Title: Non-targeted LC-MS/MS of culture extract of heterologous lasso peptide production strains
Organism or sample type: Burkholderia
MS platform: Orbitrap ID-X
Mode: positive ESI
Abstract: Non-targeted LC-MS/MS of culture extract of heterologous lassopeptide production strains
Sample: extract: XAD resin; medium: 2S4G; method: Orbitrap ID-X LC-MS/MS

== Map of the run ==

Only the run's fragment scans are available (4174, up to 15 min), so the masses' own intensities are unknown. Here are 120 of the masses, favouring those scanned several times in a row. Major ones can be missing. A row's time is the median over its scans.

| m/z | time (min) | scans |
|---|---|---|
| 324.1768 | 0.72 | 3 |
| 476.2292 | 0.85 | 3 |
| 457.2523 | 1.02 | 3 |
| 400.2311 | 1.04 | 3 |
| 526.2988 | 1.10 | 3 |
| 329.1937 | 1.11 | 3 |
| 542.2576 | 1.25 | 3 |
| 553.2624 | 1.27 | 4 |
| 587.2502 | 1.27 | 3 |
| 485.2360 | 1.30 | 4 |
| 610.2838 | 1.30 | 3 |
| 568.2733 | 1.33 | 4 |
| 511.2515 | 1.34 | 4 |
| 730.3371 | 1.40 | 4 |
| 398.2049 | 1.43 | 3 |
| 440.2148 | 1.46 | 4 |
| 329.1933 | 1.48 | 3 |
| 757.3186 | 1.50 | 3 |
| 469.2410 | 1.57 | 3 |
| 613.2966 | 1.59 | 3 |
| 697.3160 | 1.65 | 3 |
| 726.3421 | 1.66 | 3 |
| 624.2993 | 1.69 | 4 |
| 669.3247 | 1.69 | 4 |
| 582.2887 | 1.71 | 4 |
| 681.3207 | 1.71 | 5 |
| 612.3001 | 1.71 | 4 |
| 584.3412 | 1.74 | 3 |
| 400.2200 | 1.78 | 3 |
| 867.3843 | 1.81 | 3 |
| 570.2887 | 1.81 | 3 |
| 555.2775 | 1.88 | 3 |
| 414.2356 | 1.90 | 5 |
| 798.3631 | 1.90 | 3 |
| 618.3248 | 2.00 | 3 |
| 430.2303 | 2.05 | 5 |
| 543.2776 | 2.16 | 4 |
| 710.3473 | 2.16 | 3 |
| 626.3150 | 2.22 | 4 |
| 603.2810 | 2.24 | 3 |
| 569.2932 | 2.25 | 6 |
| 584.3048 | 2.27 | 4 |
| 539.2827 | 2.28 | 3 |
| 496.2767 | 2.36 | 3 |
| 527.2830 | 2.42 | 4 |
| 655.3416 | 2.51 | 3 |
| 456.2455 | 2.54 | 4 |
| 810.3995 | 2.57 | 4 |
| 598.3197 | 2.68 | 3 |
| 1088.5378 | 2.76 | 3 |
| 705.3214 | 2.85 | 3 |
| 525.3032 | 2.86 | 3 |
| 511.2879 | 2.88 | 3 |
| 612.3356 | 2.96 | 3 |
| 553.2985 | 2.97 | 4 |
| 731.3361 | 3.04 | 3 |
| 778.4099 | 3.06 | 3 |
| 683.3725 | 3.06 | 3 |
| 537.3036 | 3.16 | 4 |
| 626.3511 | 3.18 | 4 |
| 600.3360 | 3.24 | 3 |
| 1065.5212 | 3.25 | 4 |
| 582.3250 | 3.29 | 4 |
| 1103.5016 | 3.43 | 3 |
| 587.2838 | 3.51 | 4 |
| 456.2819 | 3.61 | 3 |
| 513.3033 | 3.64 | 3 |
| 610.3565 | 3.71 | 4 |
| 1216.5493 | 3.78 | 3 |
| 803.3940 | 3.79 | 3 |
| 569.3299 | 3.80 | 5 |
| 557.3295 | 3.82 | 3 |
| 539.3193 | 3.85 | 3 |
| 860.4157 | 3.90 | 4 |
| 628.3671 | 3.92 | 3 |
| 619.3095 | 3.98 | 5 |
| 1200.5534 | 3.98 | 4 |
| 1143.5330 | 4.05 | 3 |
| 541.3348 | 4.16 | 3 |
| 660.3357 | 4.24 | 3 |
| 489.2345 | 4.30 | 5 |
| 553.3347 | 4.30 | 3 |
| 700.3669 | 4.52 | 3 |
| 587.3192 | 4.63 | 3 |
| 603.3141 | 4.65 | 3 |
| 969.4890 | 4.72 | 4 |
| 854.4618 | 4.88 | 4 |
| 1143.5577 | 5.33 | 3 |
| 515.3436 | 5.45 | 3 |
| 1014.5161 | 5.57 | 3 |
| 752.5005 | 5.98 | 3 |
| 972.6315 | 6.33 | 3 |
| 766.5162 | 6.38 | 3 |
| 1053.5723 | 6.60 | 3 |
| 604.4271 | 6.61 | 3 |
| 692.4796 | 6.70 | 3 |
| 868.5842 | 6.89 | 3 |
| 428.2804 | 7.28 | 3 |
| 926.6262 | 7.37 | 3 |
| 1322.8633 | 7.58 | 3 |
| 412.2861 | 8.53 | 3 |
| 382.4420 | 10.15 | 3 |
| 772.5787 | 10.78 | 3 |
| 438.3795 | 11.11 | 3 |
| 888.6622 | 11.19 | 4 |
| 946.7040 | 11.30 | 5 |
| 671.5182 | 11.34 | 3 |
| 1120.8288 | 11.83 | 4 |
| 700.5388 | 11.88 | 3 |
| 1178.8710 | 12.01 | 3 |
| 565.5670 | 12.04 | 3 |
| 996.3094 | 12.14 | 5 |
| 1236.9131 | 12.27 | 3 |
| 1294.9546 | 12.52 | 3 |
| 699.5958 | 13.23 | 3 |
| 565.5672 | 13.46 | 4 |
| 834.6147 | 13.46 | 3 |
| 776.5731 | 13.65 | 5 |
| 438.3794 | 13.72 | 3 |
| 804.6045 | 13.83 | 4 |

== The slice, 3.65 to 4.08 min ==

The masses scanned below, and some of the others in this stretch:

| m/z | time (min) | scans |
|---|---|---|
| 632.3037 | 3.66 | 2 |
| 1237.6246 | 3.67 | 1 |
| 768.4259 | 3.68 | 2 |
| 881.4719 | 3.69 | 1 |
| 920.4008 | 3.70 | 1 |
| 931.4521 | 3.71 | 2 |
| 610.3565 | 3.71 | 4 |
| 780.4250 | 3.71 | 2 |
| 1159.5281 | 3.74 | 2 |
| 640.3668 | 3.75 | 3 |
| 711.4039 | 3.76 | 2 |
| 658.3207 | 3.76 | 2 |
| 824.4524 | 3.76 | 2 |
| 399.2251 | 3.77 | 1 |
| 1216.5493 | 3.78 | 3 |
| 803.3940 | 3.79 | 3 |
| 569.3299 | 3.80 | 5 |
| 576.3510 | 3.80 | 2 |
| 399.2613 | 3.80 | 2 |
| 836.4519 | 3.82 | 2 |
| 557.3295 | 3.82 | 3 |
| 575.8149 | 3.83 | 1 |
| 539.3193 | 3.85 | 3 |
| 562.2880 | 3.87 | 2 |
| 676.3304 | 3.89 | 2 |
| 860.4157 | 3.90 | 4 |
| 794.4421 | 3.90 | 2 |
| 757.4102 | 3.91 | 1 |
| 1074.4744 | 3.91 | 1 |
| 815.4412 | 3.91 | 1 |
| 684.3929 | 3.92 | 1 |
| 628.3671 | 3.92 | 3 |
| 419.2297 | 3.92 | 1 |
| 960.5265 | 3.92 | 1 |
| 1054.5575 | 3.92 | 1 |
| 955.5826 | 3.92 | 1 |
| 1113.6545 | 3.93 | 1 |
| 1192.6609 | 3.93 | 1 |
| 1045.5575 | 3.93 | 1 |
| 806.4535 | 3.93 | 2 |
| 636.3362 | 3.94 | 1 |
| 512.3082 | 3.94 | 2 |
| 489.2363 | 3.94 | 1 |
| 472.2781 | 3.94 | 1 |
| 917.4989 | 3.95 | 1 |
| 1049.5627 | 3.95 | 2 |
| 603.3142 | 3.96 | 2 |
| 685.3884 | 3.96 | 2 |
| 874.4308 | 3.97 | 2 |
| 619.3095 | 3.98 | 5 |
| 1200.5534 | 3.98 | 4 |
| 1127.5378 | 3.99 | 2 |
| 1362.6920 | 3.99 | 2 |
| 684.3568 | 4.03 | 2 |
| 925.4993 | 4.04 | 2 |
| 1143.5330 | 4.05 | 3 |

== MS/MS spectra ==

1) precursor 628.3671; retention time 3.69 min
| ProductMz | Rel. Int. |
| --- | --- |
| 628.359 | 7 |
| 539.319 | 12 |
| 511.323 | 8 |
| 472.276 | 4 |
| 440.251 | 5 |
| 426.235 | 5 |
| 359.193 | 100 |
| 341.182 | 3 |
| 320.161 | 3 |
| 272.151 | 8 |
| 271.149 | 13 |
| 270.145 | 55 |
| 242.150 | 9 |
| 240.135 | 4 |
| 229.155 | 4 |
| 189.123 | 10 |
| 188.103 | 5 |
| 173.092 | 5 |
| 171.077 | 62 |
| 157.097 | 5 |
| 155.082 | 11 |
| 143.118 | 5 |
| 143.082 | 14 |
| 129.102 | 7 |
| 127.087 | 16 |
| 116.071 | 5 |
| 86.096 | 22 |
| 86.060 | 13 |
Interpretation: Likely formula C28H49N7O9 ([M+H]+, ion C28H50N7O9+).
Assigned peaks:
  539.319 C25H43N6O7+ (loss of C3H7NO2)
  511.323 C24H43N6O6+
  440.251 C20H34N5O6+
  426.235 C19H32N5O6+
  359.193 C15H27N4O6+
  242.150 C11H20N3O3+
  189.123 C8H17N2O3+
  188.103 C7H14N3O3+
  173.092 C7H13N2O3+
  171.077 C7H11N2O3+
  157.097 C7H13N2O2+
  143.118 C7H15N2O+
  143.082 C6H11N2O2+
  129.102 C6H13N2O+
  116.071 C5H10NO2+
  86.096 C5H12N+
  86.060 C4H8NO+

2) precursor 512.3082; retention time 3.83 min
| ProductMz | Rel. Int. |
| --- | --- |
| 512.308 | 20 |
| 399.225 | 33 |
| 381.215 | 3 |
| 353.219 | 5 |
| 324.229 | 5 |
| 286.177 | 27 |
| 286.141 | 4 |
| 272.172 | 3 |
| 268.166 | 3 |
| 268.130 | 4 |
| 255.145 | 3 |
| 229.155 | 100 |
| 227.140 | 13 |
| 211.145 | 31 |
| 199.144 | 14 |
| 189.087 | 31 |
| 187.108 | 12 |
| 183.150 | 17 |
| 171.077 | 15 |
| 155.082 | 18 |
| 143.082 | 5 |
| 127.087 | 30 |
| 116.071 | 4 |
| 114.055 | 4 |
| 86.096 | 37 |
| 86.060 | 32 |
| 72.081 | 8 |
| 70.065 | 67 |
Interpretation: Likely formula C24H41N5O7 ([M+H]+, ion C24H42N5O7+). Likely class: Polypeptides.
Assigned peaks:
  512.308 C24H42N5O7+ (precursor)
  353.219 C17H29N4O4+
  324.229 C17H30N3O3+
  286.177 C13H24N3O4+
  229.155 C11H21N2O3+
  227.140 C11H19N2O3+
  211.145 C11H19N2O2+
  199.144 C10H19N2O2+
  189.087 C7H13N2O4+
  187.108 C8H15N2O3+
  183.150 C10H19N2O+
  171.077 C7H11N2O3+
  143.082 C6H11N2O2+
  116.071 C5H10NO2+
  114.055 C5H8NO2+
  86.096 C5H12N+
  86.060 C4H8NO+
  72.081 C4H10N+
  70.065 C4H8N+

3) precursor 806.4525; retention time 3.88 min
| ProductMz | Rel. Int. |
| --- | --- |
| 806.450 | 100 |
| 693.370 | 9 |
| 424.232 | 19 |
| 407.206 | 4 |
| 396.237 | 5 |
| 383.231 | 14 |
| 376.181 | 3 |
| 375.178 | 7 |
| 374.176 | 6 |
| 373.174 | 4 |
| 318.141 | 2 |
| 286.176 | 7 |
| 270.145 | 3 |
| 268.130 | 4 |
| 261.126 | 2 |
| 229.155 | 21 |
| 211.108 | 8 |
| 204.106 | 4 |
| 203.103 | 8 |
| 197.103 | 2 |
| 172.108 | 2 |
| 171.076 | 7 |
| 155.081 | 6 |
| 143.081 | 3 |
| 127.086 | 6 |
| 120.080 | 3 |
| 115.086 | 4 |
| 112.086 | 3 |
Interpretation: Small ions: 172.108 C7H14N3O2+, 171.076 C7H11N2O3+, 143.081 C6H11N2O2+, 120.080 C8H10N+, 115.086 C5H11N2O+, 112.086 C5H10N3+. No confident formula. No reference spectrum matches.

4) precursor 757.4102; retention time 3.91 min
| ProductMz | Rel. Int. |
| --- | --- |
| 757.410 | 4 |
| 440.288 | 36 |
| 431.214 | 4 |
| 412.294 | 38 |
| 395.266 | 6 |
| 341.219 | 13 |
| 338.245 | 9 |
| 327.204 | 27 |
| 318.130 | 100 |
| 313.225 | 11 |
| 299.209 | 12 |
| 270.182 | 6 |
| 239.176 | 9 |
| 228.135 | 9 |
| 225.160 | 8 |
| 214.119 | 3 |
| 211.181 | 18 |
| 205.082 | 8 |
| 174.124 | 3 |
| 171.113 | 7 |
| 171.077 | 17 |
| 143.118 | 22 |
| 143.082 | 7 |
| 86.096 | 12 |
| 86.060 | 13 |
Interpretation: Small ions: 171.113 C8H15N2O2+, 171.077 C7H11N2O3+, 143.118 C7H15N2O+, 143.082 C6H11N2O2+, 86.096 C5H12N+, 86.060 C4H8NO+. No confident formula. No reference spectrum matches.

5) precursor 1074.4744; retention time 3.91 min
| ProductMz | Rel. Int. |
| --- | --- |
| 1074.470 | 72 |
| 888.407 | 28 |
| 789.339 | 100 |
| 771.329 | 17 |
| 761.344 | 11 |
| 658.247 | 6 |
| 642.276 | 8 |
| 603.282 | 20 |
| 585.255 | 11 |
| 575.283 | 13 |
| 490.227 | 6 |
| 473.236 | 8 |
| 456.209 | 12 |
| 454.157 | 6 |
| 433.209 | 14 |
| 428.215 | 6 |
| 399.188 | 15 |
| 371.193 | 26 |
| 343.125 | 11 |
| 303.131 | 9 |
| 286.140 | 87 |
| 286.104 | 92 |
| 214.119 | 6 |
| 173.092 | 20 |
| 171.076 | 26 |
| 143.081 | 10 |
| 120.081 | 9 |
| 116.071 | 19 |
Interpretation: Small ions: 173.092 C7H13N2O3+, 171.076 C7H11N2O3+, 143.081 C6H11N2O2+, 120.081 C8H10N+, 116.071 C5H10NO2+. No confident formula. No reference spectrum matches.

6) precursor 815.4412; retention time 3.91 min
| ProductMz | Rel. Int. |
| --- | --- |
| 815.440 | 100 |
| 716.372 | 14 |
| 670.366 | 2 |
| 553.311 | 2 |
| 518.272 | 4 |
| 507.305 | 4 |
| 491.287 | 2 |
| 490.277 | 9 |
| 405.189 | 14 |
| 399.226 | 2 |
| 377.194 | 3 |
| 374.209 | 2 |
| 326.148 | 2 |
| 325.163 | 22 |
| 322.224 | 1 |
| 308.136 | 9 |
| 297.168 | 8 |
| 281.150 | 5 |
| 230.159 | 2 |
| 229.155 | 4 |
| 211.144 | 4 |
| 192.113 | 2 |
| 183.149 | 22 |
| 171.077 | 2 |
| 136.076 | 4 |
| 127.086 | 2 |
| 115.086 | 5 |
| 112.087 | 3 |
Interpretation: Small ions: 171.077 C7H11N2O3+, 136.076 C8H10NO+, 115.086 C5H11N2O+, 112.087 C5H10N3+. Possible markers: 136.076 (tyrosine immonium). No confident formula. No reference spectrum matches.

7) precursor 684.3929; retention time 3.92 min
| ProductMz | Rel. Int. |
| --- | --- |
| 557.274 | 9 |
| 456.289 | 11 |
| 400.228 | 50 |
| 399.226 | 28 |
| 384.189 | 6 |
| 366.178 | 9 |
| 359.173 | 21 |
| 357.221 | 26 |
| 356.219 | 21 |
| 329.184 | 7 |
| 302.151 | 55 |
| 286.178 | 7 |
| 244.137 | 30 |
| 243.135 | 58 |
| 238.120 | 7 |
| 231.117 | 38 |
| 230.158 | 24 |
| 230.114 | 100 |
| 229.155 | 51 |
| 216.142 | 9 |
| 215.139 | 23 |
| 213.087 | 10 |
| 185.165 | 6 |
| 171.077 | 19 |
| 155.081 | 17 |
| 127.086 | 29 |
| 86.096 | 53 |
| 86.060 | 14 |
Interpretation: Likely formula C31H53N7O10 ([M+H]+, ion C31H54N7O10+). Likely class: Carboxylic acids and derivatives. A better scan would help confirm this.
Assigned peaks:
  400.228 C15H34N3O9+
  366.178 C16H24N5O5+
  359.173 C18H23N4O4+
  357.221 C26H29O+
  302.151 C16H20N3O3+
  286.178 C14H20N7+
  238.120 C11H16N3O3+
  229.155 C11H21N2O3+
  215.139 C10H19N2O3+
  213.087 C9H13N2O4+
  185.165 C10H21N2O+
  171.077 C7H11N2O3+
  86.096 C5H12N+
  86.060 C4H8NO+

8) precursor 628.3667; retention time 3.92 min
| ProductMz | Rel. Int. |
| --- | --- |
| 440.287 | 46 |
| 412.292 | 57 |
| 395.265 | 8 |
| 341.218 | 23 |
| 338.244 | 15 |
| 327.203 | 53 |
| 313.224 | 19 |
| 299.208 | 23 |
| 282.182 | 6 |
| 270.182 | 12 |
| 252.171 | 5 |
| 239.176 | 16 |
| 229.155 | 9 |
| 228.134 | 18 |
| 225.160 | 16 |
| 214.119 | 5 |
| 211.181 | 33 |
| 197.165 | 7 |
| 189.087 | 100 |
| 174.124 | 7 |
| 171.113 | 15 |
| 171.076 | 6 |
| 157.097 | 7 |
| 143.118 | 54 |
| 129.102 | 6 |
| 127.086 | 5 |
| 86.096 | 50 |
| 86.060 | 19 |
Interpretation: Likely formula C28H49N7O9 ([M+H]+, ion C28H50N7O9+).
Assigned peaks:
  338.244 C18H32N3O3+
  313.224 C15H29N4O3+
  299.208 C14H27N4O3+
  282.182 C14H24N3O3+
  270.182 C13H24N3O3+
  252.171 C13H22N3O2+
  239.176 C13H23N2O2+
  229.155 C11H21N2O3+
  228.134 C10H18N3O3+
  225.160 C12H21N2O2+
  214.119 C9H16N3O3+
  211.181 C12H23N2O+
  197.165 C11H21N2O+
  189.087 C7H13N2O4+
  174.124 C7H16N3O2+
  171.113 C8H15N2O2+
  171.076 C7H11N2O3+
  157.097 C7H13N2O2+
  143.118 C7H15N2O+
  129.102 C6H13N2O+
  86.096 C5H12N+
  86.060 C4H8NO+

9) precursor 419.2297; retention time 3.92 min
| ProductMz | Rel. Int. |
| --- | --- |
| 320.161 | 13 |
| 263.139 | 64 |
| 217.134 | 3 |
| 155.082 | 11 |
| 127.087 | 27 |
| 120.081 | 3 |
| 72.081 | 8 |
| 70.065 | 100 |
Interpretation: Tentatively CC(C)CC(N)C(=O)NC(Cc1c[nH]c2ccccc12)C(=O)NC(C(=O)O)C(C)O or a related isomer (C21H30N4O5, [M+H]+). A better scan would help confirm this.
Assigned peaks:
  320.161 C16H22N3O4+ (loss of C5H9NO)
  263.139 C14H19N2O3+
  72.081 C4H10N+
  70.065 C4H8N+

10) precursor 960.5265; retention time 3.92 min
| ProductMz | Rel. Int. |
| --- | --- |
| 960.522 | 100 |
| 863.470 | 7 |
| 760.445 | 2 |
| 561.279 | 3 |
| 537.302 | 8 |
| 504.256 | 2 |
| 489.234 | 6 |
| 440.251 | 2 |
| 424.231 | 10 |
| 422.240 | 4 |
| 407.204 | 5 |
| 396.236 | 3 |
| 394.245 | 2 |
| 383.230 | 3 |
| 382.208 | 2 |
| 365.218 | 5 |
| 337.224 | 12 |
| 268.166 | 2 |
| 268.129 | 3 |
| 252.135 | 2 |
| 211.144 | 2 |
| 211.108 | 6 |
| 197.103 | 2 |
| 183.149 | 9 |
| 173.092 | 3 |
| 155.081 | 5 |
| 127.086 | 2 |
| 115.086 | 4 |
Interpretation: Small ions: 173.092 C7H13N2O3+, 115.086 C5H11N2O+. No confident formula. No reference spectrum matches.

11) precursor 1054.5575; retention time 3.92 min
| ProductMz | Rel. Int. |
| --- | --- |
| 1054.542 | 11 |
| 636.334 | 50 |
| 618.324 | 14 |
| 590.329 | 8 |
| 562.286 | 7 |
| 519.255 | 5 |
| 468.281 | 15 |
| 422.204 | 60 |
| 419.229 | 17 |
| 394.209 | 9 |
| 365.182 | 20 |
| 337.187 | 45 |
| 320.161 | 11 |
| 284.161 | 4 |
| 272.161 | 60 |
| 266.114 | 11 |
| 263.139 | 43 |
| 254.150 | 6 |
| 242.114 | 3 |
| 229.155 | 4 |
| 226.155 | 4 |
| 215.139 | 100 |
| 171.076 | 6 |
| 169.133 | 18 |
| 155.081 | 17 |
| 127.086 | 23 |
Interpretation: Small ions: 171.076 C7H11N2O3+. No confident formula. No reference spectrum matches.

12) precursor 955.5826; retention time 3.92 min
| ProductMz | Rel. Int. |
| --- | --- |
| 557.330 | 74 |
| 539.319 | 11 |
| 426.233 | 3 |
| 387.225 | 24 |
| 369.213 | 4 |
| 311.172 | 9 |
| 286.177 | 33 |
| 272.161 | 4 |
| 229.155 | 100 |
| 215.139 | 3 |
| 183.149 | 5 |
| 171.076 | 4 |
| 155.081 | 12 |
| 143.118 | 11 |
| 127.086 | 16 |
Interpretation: Small ions: 143.118 C7H15N2O+. No confident formula. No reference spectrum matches.

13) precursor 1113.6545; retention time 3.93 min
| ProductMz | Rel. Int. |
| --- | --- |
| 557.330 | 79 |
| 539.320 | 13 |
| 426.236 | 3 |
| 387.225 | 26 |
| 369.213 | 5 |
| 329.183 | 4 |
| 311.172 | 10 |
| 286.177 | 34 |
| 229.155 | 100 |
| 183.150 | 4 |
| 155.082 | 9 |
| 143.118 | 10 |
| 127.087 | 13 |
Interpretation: Likely formula C25H44N6O8 ([2M+H]+, ion C50H89N12O16+). Another ion of the same compound would help confirm this.
Assigned peaks:
  229.155 C11H21N2O3+
  183.150 C10H19N2O+
  143.118 C7H15N2O+

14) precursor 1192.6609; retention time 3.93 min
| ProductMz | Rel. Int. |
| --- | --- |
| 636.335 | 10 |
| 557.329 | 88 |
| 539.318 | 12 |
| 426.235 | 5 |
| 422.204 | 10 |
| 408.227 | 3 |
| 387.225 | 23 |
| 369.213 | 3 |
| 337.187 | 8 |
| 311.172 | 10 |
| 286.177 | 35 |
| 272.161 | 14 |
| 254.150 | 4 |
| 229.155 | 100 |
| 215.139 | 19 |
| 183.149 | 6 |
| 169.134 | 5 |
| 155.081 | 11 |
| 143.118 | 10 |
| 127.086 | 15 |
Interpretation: Small ions: 143.118 C7H15N2O+. No confident formula. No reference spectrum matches.

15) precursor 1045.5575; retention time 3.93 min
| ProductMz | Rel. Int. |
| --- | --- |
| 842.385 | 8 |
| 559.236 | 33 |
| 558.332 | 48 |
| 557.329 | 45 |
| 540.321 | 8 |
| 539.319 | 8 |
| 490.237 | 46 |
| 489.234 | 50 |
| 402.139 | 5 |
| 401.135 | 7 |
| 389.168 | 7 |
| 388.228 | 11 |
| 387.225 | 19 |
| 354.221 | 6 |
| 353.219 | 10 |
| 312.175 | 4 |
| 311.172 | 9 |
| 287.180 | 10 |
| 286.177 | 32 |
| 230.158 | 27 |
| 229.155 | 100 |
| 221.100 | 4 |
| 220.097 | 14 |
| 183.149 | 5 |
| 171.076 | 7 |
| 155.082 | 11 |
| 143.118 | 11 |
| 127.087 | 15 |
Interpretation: Small ions: 171.076 C7H11N2O3+, 143.118 C7H15N2O+. No confident formula. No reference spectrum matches.

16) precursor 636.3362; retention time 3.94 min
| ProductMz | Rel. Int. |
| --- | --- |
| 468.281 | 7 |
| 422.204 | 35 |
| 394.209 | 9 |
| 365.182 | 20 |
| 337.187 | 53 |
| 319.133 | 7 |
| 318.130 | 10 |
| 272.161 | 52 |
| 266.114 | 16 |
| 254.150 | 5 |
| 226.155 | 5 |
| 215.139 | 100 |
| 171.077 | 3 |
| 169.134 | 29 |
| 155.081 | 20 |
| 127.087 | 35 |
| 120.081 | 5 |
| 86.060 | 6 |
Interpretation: Likely formula C29H45N7O9 ([M+H]+, ion C29H46N7O9+). Likely class: Polypeptides.
Assigned peaks:
  468.281 C22H38N5O6+
  422.204 C19H28N5O6+
  319.133 C21H19O3+
  266.114 C12H16N3O4+
  254.150 C12H20N3O3+
  226.155 C11H20N3O2+
  215.139 C10H19N2O3+
  169.134 C9H17N2O+
  120.081 C8H10N+
  86.060 C4H8NO+
Structure candidates for C29H45N7O9 [M+H]+, most likely first:
  CC(C)C(NC(=O)C1CCCN1C(=O)CNC(=O)C(NC(=O)C1CCCN1C(=O)CNC(=O)C1CCC(=O)N1)C(C)C)C(=O)O (in silico) (0.15)
  not listed (0.85)

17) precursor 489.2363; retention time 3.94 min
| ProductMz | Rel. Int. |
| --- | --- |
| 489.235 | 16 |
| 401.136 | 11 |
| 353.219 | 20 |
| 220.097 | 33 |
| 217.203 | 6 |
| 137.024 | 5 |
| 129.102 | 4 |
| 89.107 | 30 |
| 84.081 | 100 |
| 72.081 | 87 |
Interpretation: Likely Cepaciachelin, NCCCCNC(=O)C(CCCCNC(=O)c1cccc(O)c1O)NC(=O)c1cccc(O)c1O (C24H32N4O7, [M+H]+). Likely class: Benzene and substituted derivatives.
Assigned peaks:
  489.235 C24H33N4O7+ (precursor)
  401.136 C20H21N2O7+ (loss of C4H12N2)
  353.219 C17H29N4O4+
  220.097 C12H14NO3+
  217.203 C10H25N4O+
  137.024 C7H5O3+
  129.102 C6H13N2O+
  89.107 C4H13N2+
  84.081 C5H10N+
  72.081 C4H10N+
Structure candidates for C24H32N4O7 [M+H]+, most likely first:
  Cepaciachelin, NCCCCNC(=O)C(CCCCNC(=O)c1cccc(O)c1O)NC(=O)c1cccc(O)c1O (0.73)
  not listed (0.27)

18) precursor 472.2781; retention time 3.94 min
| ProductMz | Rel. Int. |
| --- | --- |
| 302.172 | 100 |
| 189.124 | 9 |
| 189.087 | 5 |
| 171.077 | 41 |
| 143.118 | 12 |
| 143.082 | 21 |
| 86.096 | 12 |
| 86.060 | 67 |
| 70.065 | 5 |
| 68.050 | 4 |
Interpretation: Likely formula C21H37N5O7 ([M+H]+, ion C21H38N5O7+). Likely class: Carboxylic acids and derivatives.
Assigned peaks:
  302.172 C13H24N3O5+
  189.124 C8H17N2O3+
  189.087 C7H13N2O4+
  171.077 C7H11N2O3+
  143.118 C7H15N2O+
  143.082 C6H11N2O2+
  86.096 C5H12N+
  86.060 C4H8NO+
  70.065 C4H8N+
  68.050 C4H6N+

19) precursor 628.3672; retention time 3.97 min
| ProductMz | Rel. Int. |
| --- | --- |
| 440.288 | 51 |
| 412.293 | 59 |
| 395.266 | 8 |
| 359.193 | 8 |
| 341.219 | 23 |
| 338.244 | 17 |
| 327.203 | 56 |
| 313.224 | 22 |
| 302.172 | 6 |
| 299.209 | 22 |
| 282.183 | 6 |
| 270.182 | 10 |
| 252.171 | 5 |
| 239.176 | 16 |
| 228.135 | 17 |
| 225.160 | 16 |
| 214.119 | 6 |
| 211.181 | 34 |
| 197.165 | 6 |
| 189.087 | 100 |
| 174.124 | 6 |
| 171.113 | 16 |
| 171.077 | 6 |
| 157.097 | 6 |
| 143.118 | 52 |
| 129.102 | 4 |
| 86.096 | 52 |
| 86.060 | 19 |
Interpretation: Likely formula C28H49N7O9 ([M+H]+, ion C28H50N7O9+).
Assigned peaks:
  440.288 C21H38N5O5+
  412.293 C20H38N5O4+
  359.193 C15H27N4O6+
  341.219 C16H29N4O4+
  338.244 C18H32N3O3+
  327.203 C15H27N4O4+
  313.224 C15H29N4O3+
  299.209 C14H27N4O3+
  270.182 C13H24N3O3+
  252.171 C13H22N3O2+
  239.176 C13H23N2O2+
  228.135 C10H18N3O3+
  225.160 C12H21N2O2+
  214.119 C9H16N3O3+
  211.181 C12H23N2O+
  197.165 C11H21N2O+
  189.087 C7H13N2O4+
  174.124 C7H16N3O2+
  171.113 C8H15N2O2+
  171.077 C7H11N2O3+
  157.097 C7H13N2O2+
  143.118 C7H15N2O+
  129.102 C6H13N2O+
  86.096 C5H12N+
  86.060 C4H8NO+

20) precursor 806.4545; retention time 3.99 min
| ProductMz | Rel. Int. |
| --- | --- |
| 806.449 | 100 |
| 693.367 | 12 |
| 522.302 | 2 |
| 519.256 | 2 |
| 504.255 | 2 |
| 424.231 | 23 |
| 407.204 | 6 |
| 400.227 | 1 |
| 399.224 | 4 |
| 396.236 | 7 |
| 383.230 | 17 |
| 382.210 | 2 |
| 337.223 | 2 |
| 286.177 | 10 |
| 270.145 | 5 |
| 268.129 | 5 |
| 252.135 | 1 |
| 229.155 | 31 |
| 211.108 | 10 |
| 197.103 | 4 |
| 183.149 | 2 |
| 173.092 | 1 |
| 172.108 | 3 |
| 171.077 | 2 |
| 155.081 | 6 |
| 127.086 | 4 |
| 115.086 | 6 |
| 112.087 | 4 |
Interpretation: Small ions: 172.108 C7H14N3O2+, 171.077 C7H11N2O3+, 115.086 C5H11N2O+, 112.087 C5H10N3+. No confident formula. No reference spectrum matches.

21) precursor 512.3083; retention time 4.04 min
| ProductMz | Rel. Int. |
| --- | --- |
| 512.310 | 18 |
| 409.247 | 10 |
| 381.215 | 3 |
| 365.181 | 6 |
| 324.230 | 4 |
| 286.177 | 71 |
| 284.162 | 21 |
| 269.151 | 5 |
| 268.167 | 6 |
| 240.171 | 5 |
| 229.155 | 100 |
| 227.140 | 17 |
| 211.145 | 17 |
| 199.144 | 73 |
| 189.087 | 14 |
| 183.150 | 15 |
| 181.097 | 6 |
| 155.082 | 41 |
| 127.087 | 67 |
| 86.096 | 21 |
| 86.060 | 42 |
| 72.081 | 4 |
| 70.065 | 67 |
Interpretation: Likely formula C24H41N5O7 ([M+H]+, ion C24H42N5O7+).
Assigned peaks:
  512.310 C24H42N5O7+ (precursor)
  365.181 C17H25N4O5+
  269.151 C13H21N2O4+
  268.167 C13H22N3O3+
  240.171 C12H22N3O2+
  229.155 C11H21N2O3+
  227.140 C11H19N2O3+
  211.145 C11H19N2O2+
  199.144 C10H19N2O2+
  189.087 C7H13N2O4+
  183.150 C10H19N2O+
  181.097 C9H13N2O2+
  86.096 C5H12N+
  86.060 C4H8NO+
  70.065 C4H8N+

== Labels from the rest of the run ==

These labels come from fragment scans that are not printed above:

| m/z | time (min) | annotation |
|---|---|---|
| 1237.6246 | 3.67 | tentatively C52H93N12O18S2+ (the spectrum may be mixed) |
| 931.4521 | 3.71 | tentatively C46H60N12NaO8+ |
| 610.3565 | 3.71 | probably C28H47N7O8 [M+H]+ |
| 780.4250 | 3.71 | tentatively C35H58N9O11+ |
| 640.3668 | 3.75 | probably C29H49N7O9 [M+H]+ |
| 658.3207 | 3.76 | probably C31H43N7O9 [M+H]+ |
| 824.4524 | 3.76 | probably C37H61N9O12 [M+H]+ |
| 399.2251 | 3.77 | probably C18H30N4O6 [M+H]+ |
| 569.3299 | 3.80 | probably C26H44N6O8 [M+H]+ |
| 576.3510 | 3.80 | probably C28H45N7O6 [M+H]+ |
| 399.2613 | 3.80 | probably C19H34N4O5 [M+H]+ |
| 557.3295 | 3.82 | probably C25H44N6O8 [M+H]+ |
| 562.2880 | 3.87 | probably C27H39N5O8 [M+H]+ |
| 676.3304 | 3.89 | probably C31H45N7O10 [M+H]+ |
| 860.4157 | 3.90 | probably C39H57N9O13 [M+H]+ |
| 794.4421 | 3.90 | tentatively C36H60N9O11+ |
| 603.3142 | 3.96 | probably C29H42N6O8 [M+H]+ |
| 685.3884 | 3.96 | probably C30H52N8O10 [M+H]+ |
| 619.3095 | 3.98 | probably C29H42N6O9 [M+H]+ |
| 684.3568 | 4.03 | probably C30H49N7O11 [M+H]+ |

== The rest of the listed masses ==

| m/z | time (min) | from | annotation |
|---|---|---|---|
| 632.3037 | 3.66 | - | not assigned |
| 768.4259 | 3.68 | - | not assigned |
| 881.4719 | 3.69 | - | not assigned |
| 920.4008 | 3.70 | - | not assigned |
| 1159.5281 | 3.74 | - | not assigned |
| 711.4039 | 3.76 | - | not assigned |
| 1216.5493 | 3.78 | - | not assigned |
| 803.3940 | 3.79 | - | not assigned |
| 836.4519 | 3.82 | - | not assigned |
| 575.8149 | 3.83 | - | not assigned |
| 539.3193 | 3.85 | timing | probably [M+H-H2O]+ of the molecule that gives 557.3295 (C25H44N6O8) |
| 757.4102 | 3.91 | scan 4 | not assigned |
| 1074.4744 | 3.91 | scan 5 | not assigned |
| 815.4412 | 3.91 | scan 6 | not assigned |
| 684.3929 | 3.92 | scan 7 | probably C31H53N7O10 [M+H]+ |
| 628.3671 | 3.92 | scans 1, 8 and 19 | probably C28H49N7O9 [M+H]+ |
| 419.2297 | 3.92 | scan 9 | tentatively CC(C)CC(N)C(=O)NC(Cc1c[nH]c2ccccc12)C(=O)NC(C(=O)O)C(C)O or an isomer, C21H30N4O5 [M+H]+ |
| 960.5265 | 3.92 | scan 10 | not assigned |
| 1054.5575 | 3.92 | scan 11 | not assigned |
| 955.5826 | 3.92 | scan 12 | not assigned |
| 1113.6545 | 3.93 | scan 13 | probably C25H44N6O8 [2M+H]+ |
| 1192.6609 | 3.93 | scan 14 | not assigned |
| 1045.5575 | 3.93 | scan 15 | not assigned |
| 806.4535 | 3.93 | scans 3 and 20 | not assigned |
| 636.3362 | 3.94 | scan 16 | probably C29H45N7O9 [M+H]+ |
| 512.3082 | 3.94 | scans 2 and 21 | probably C24H41N5O7 [M+H]+ |
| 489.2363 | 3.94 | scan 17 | likely Cepaciachelin, C24H32N4O7 [M+H]+ |
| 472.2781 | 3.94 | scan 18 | probably C21H37N5O7 [M+H]+ |
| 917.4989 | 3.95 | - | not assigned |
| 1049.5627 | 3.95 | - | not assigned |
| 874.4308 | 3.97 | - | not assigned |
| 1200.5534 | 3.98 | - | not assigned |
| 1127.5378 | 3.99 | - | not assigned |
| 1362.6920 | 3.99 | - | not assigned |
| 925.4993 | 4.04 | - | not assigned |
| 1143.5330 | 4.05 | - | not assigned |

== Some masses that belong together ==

- At 3.82 min, 2 masses probably come from one molecule, C25H44N6O8: 557.3295 [M+H]+ and 539.3193 [M+H-H2O]+.